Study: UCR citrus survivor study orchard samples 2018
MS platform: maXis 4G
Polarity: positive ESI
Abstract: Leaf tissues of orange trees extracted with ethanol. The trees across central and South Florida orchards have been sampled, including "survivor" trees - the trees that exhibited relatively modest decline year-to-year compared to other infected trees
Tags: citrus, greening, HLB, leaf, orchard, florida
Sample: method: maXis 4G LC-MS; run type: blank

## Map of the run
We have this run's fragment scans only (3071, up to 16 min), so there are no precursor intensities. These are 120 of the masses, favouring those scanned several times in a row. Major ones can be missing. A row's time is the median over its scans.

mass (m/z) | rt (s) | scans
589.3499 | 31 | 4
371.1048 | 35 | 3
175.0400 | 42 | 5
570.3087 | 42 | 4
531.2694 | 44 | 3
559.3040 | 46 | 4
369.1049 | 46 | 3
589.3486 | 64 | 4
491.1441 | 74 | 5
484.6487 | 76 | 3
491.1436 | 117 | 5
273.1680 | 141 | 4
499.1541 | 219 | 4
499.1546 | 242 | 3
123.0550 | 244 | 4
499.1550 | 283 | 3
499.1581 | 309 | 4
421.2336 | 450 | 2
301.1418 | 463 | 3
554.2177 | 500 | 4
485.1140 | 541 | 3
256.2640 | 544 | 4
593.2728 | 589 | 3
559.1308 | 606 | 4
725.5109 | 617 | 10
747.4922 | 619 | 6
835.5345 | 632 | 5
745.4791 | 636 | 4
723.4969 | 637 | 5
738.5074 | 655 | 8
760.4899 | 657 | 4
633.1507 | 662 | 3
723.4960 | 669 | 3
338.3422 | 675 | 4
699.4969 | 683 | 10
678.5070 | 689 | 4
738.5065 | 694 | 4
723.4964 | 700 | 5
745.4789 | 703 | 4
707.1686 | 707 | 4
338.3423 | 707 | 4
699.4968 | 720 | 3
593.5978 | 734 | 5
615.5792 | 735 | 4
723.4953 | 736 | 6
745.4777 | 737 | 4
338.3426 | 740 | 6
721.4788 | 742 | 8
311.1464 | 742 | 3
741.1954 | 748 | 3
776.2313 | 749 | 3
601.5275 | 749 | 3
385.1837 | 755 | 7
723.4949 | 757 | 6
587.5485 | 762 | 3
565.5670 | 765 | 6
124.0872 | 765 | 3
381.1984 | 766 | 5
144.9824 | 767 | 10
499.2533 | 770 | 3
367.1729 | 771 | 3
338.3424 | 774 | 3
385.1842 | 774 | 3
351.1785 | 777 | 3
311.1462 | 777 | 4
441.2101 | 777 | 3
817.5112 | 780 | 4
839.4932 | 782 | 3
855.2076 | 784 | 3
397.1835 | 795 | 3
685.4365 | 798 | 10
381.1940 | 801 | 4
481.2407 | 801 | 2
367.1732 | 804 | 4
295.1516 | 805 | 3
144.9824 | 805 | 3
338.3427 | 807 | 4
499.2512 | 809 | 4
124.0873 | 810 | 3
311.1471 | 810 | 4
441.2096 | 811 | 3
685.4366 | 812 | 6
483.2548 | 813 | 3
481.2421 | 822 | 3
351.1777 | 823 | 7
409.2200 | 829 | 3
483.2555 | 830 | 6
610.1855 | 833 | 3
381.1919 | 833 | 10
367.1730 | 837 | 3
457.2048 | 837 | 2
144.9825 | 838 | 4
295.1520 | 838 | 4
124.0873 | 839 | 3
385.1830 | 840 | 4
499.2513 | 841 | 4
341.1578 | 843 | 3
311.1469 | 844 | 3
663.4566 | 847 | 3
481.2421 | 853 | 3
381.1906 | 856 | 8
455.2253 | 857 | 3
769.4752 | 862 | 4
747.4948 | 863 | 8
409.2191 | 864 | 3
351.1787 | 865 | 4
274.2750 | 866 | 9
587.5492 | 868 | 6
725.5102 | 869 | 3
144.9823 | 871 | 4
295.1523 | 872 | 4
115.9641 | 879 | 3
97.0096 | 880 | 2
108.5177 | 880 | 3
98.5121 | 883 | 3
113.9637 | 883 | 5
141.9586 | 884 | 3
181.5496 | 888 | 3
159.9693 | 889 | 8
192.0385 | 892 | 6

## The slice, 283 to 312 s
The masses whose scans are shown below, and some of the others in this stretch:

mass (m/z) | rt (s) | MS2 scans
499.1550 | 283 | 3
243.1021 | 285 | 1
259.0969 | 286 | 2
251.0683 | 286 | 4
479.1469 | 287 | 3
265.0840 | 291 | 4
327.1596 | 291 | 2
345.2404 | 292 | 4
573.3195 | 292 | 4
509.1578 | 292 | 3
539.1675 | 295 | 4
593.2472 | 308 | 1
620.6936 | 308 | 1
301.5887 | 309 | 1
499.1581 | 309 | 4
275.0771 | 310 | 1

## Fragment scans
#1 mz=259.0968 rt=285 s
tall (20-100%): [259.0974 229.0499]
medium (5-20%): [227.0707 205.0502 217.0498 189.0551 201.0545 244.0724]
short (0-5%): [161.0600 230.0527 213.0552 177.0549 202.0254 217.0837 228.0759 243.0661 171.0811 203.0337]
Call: The ion is C15H15O4+. Likely class: Coumarins and derivatives.
Assigned peaks:
161.0600 C10H9O2+ (C5H6O2 lost)
171.0811 C12H11O+ (C3H4O3 lost)
177.0549 C10H9O3+ (C5H6O lost)
189.0551 C11H9O3+ (C4H6O lost)
201.0545 C12H9O3+ (C3H6O lost)
202.0254 C11H6O4+•
203.0337 C11H7O4+ (C4H8 lost)
205.0502 C11H9O4+ (C4H6 lost)
213.0552 C13H9O3+ (C2H6O lost)
217.0498 C12H9O4+ (C3H6 lost)
227.0707 C14H11O3+ (CH4O lost)
229.0499 C13H9O4+ (C2H6 lost)
243.0661 C14H11O4+ (CH4 lost)
244.0724 C14H12O4+•
259.0974 C15H15O4+ precursor

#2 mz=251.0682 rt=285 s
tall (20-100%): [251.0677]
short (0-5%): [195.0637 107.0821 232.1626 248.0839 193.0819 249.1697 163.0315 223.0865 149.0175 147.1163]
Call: Best ion formula, uncertain: C14H12NaO3+. May be an in-source fragment.

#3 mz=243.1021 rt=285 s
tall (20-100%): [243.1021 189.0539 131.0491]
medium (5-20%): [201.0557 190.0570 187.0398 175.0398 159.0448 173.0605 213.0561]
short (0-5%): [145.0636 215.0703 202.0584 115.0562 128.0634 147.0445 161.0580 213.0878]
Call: The ion is C15H15O3+. Likely class: Coumarins and derivatives.
Assigned peaks:
131.0491 C9H7O+
147.0445 C9H7O2+ (C6H8O lost)
159.0448 C10H7O2+ (C5H8O lost)
173.0605 C11H9O2+ (C4H6O lost)
175.0398 C10H7O3+ (C5H8 lost)
187.0398 C11H7O3+ (C4H8 lost)
189.0539 C11H9O3+ (C4H6 lost)
201.0557 C12H9O3+ (C3H6 lost)
213.0561 C13H9O3+ (C2H6 lost)
215.0703 C13H11O3+ (C2H4 lost)
243.1021 C15H15O3+ precursor

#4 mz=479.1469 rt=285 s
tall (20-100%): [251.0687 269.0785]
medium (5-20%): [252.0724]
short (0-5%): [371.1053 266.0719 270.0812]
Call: The ion is C28H24NaO6+. Likely class: Coumarins and derivatives.
Assigned peaks:
251.0687 C14H12NaO3+
269.0785 C14H14NaO4+

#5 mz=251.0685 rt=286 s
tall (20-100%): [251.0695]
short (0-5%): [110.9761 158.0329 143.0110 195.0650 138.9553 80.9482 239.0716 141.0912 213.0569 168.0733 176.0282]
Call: The ion is C14H12NaO3+. This ion alone may not settle the call.

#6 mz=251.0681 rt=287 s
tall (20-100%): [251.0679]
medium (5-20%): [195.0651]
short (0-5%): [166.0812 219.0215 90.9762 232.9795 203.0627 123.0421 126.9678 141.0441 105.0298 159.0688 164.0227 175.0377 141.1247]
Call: The ion is C14H12NaO3+. This ion alone may not settle the call.

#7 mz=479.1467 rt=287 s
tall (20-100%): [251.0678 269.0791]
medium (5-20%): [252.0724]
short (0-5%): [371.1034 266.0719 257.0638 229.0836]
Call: The ion is C28H24NaO6+. Likely class: Coumarins and derivatives.
Assigned peaks:
251.0678 C14H12NaO3+
269.0791 C14H14NaO4+
371.1034 C25H16NaO2+

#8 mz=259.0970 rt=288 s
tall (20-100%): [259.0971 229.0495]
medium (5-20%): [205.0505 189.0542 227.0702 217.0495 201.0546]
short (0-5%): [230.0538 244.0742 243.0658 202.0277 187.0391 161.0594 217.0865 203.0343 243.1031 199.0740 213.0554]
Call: The ion is C15H15O4+. Likely class: Coumarins and derivatives.
Assigned peaks:
161.0594 C10H9O2+ (C5H6O2 lost)
187.0391 C11H7O3+ (C4H8O lost)
189.0542 C11H9O3+ (C4H6O lost)
201.0546 C12H9O3+ (C3H6O lost)
203.0343 C11H7O4+ (C4H8 lost)
205.0505 C11H9O4+ (C4H6 lost)
213.0554 C13H9O3+ (C2H6O lost)
217.0495 C12H9O4+ (C3H6 lost)
217.0865 C13H13O3+ (C2H2O lost)
227.0702 C14H11O3+ (CH4O lost)
229.0495 C13H9O4+ (C2H6 lost)
243.0658 C14H11O4+ (CH4 lost)
244.0742 C14H12O4+•
259.0971 C15H15O4+ precursor

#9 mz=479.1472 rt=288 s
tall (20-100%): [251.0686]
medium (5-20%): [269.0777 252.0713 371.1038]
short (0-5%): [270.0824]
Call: The ion is C28H24NaO6+. Likely class: Coumarins and derivatives.
Assigned peaks:
251.0686 C14H12NaO3+
269.0777 C14H14NaO4+
371.1038 C25H16NaO2+

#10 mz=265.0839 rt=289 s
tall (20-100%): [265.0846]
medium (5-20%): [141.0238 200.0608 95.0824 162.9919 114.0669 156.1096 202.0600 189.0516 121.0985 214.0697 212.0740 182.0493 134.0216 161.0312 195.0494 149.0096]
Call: The ion is C15H14NaO3+. This ion alone may not settle the call.

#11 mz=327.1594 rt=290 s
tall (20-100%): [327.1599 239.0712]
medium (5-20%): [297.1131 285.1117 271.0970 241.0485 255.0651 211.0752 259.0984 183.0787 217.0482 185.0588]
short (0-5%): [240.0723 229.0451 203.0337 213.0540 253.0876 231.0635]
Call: C20H23O4+; most likely C20H22O4 as [M+H]+. No structure assigned.
Assigned peaks:
203.0337 C11H7O4+
211.0752 C14H11O2+
213.0540 C13H9O3+
239.0712 C15H11O3+ (C5H12O lost)
253.0876 C16H13O3+ (C4H10O lost)
255.0651 C15H11O4+ (C5H12 lost)
271.0970 C16H15O4+ (C4H8 lost)
285.1117 C17H17O4+ (C3H6 lost)
297.1131 C18H17O4+ (C2H6 lost)
327.1599 C20H23O4+ precursor
Possible structures for C20H22O4 [M+H]+ (probability):
Dentatin, C=CC(C)(C)c1c2c(c(OC)c3ccc(=O)oc13)C=CC(C)(C)O2, p=29%
C=CC(C)(C)c1c(OC)c2c(c3ccc(=O)oc13)OC(C)(C)C=C2, p=17%
none of these, p=54%

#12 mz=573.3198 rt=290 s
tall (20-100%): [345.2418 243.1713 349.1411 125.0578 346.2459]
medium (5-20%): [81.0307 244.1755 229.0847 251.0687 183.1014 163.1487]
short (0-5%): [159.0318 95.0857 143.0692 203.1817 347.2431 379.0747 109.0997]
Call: Best ion formula, uncertain: C34H46NaO6+.
Assigned peaks:
81.0307 C3H6NaO+
95.0857 C7H11+
125.0578 C5H10NaO2+
163.1487 C12H19+
183.1014 C10H15O3+
229.0847 C12H14NaO3+
243.1713 C15H24NaO+
251.0687 C14H12NaO3+
349.1411 C20H22NaO4+

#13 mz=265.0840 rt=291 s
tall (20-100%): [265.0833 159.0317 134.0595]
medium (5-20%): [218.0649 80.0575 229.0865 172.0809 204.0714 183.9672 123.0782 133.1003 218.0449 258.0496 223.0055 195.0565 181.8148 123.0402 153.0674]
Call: The ion is C15H14NaO3+. This ion alone may not settle the call.

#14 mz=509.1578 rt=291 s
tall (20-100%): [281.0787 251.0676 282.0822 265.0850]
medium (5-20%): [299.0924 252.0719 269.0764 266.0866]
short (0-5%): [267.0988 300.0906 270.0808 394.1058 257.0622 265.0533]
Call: C29H26NaO7+; most likely C29H26O7 as [M+Na]+. No structure assigned. This scan alone may not settle the call.
Assigned peaks:
251.0676 C14H12NaO3+
267.0988 C15H16NaO3+
281.0787 C15H14NaO4+
299.0924 C17H15O5+

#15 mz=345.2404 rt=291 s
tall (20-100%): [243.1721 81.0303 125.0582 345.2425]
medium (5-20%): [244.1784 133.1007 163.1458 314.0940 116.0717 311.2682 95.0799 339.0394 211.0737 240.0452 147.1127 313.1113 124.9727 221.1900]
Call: Best ion formula, uncertain: C20H34NaO3+.
Assigned peaks:
81.0303 C3H6NaO+
125.0582 C5H10NaO2+
133.1007 C10H13+
221.1900 C15H25O+
243.1721 C15H24NaO+
345.2425 C20H34NaO3+ precursor

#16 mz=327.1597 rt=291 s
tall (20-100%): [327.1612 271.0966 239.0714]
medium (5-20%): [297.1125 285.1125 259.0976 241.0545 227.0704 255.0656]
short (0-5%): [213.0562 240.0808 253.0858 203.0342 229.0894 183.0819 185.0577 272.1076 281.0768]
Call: C20H23O4+; most likely C20H22O4 as [M+H]+. No structure assigned.
Assigned peaks:
203.0342 C11H7O4+
227.0704 C14H11O3+
239.0714 C15H11O3+ (C5H12O lost)
253.0858 C16H13O3+ (C4H10O lost)
255.0656 C15H11O4+ (C5H12 lost)
259.0976 C15H15O4+ (C5H8 lost)
271.0966 C16H15O4+ (C4H8 lost)
285.1125 C17H17O4+ (C3H6 lost)
297.1125 C18H17O4+ (C2H6 lost)
327.1612 C20H23O4+ precursor
Possible structures for C20H22O4 [M+H]+ (probability):
Dentatin, C=CC(C)(C)c1c2c(c(OC)c3ccc(=O)oc13)C=CC(C)(C)O2, p=29%
C=CC(C)(C)c1c(OC)c2c(c3ccc(=O)oc13)OC(C)(C)C=C2, p=17%
none of these, p=54%

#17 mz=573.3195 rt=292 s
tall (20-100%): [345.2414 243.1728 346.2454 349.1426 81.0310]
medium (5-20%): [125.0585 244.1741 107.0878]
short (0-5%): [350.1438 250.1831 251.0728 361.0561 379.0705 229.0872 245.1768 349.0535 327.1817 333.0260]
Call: Best ion formula, uncertain: C34H46NaO6+.
Assigned peaks:
81.0310 C3H6NaO+
243.1728 C15H24NaO+

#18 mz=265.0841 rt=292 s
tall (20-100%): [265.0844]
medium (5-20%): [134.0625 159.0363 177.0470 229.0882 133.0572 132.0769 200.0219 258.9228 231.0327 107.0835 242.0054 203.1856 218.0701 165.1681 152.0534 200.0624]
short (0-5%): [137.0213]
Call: The ion is C15H14NaO3+. This ion alone may not settle the call.

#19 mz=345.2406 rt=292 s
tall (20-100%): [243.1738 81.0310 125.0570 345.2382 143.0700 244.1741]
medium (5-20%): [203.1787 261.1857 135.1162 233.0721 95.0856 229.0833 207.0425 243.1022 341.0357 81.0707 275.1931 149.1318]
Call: C20H34NaO3+; most likely C20H34O3 as [M+Na]+. No structure assigned.
Assigned peaks:
81.0310 C3H6NaO+
81.0707 C6H9+
95.0856 C7H11+
125.0570 C5H10NaO2+
135.1162 C10H15+
143.0700 C7H11O3+
149.1318 C11H17+
203.1787 C15H23+
243.1738 C17H23O+
261.1857 C17H25O2+
345.2382 C20H34NaO3+ precursor
Possible structures for C20H34O3 [M+Na]+ (probability):
CC(C)CC(=O)OC1CC2(C)OC(C)(C)C1CC1C(C)CCC12, p=11%
CC1=CCC2(C)CCC(O)(C(C)C)C2C(OC(=O)CC(C)C)C1, p=5%
CCC(C)C(=O)OC(C)(C)C12CC3CC(C1)C(C(C)(C)O)(C3)C2, p=4%
none of these, p=80%

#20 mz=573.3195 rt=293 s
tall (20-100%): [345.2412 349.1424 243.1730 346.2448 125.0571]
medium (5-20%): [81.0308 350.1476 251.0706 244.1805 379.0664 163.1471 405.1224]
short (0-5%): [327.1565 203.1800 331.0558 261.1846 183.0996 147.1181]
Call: Best ion formula, uncertain: C34H46NaO6+.
Assigned peaks:
81.0308 C3H6NaO+
125.0571 C5H10NaO2+
243.1730 C15H24NaO+
251.0706 C16H11O3+

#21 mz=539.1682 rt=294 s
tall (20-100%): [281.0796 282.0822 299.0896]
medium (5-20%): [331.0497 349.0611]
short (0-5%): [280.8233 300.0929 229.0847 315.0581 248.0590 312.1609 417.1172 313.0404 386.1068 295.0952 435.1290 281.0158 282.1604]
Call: The ion is C30H28NaO8+.
Assigned peaks:
229.0847 C12H14NaO3+
281.0796 C15H14NaO4+
299.0896 C15H16NaO5+

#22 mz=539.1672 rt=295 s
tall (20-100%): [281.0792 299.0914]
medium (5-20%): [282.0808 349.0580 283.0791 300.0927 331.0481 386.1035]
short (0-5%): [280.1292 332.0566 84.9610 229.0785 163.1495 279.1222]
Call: The ion is C30H28NaO8+.
Assigned peaks:
281.0792 C15H14NaO4+
283.0791 C11H16NaO7+
299.0914 C17H15O5+

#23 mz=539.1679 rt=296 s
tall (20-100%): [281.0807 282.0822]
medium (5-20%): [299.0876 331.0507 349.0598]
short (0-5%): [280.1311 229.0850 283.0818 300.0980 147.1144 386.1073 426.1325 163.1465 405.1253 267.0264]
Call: The ion is C30H28NaO8+.
Assigned peaks:
281.0807 C17H13O4+

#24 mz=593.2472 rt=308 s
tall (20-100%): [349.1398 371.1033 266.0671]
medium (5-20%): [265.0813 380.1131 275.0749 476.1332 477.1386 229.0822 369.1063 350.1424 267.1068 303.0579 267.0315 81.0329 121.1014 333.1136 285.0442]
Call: C33H35F2N2O6+ fits the precursor's mass; [M+H]+ of C33H34F2N2O6. Structure not assigned.
Assigned peaks:
81.0329 C5H5O+
121.1014 C9H13+
266.0671 C12H12NO6+
369.1063 C20H15F2N2O3+
380.1131 C21H18NO6+
477.1386 C27H21F2NO5+•

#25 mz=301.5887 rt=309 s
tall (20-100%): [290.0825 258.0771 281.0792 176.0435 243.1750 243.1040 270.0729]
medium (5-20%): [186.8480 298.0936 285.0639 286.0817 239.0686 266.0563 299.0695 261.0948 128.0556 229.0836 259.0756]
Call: Unknown.

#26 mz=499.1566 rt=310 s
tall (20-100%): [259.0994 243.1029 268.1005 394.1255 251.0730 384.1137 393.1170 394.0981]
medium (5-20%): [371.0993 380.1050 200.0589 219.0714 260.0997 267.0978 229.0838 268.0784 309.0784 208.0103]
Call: Formula candidates: C22H31N2O7S2+, score 0.12.

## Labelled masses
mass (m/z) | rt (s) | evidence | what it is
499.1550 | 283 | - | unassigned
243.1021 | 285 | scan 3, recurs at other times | C15H15O3+ (perhaps background, or a peak's tail)
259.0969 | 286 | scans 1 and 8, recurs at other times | C15H15O4+ (perhaps background, or a peak's tail)
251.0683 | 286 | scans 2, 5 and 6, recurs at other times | tentatively C14H12NaO3+ (perhaps background, or a peak's tail)
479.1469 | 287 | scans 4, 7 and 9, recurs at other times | C28H24NaO6+ (perhaps background, or a peak's tail)
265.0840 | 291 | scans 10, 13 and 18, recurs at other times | probably C15H14NaO3+ (perhaps background, or a peak's tail)
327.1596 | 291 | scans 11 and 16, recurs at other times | probably C20H22O4 [M+H]+ (perhaps background, or a peak's tail)
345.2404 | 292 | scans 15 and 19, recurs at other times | probably C20H34O3 [M+Na]+ (perhaps background, or a peak's tail)
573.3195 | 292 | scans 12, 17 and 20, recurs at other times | tentatively C34H46NaO6+ (perhaps background, or a peak's tail)
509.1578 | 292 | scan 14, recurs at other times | probably C29H26O7 [M+Na]+ (perhaps background, or a peak's tail)
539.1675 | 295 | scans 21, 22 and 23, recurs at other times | C30H28NaO8+ (perhaps background, or a peak's tail)
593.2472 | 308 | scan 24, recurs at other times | probably C33H34F2N2O6 [M+H]+ (perhaps background, or a peak's tail)
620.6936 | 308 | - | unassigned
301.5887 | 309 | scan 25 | unassigned
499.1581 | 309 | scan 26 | unassigned
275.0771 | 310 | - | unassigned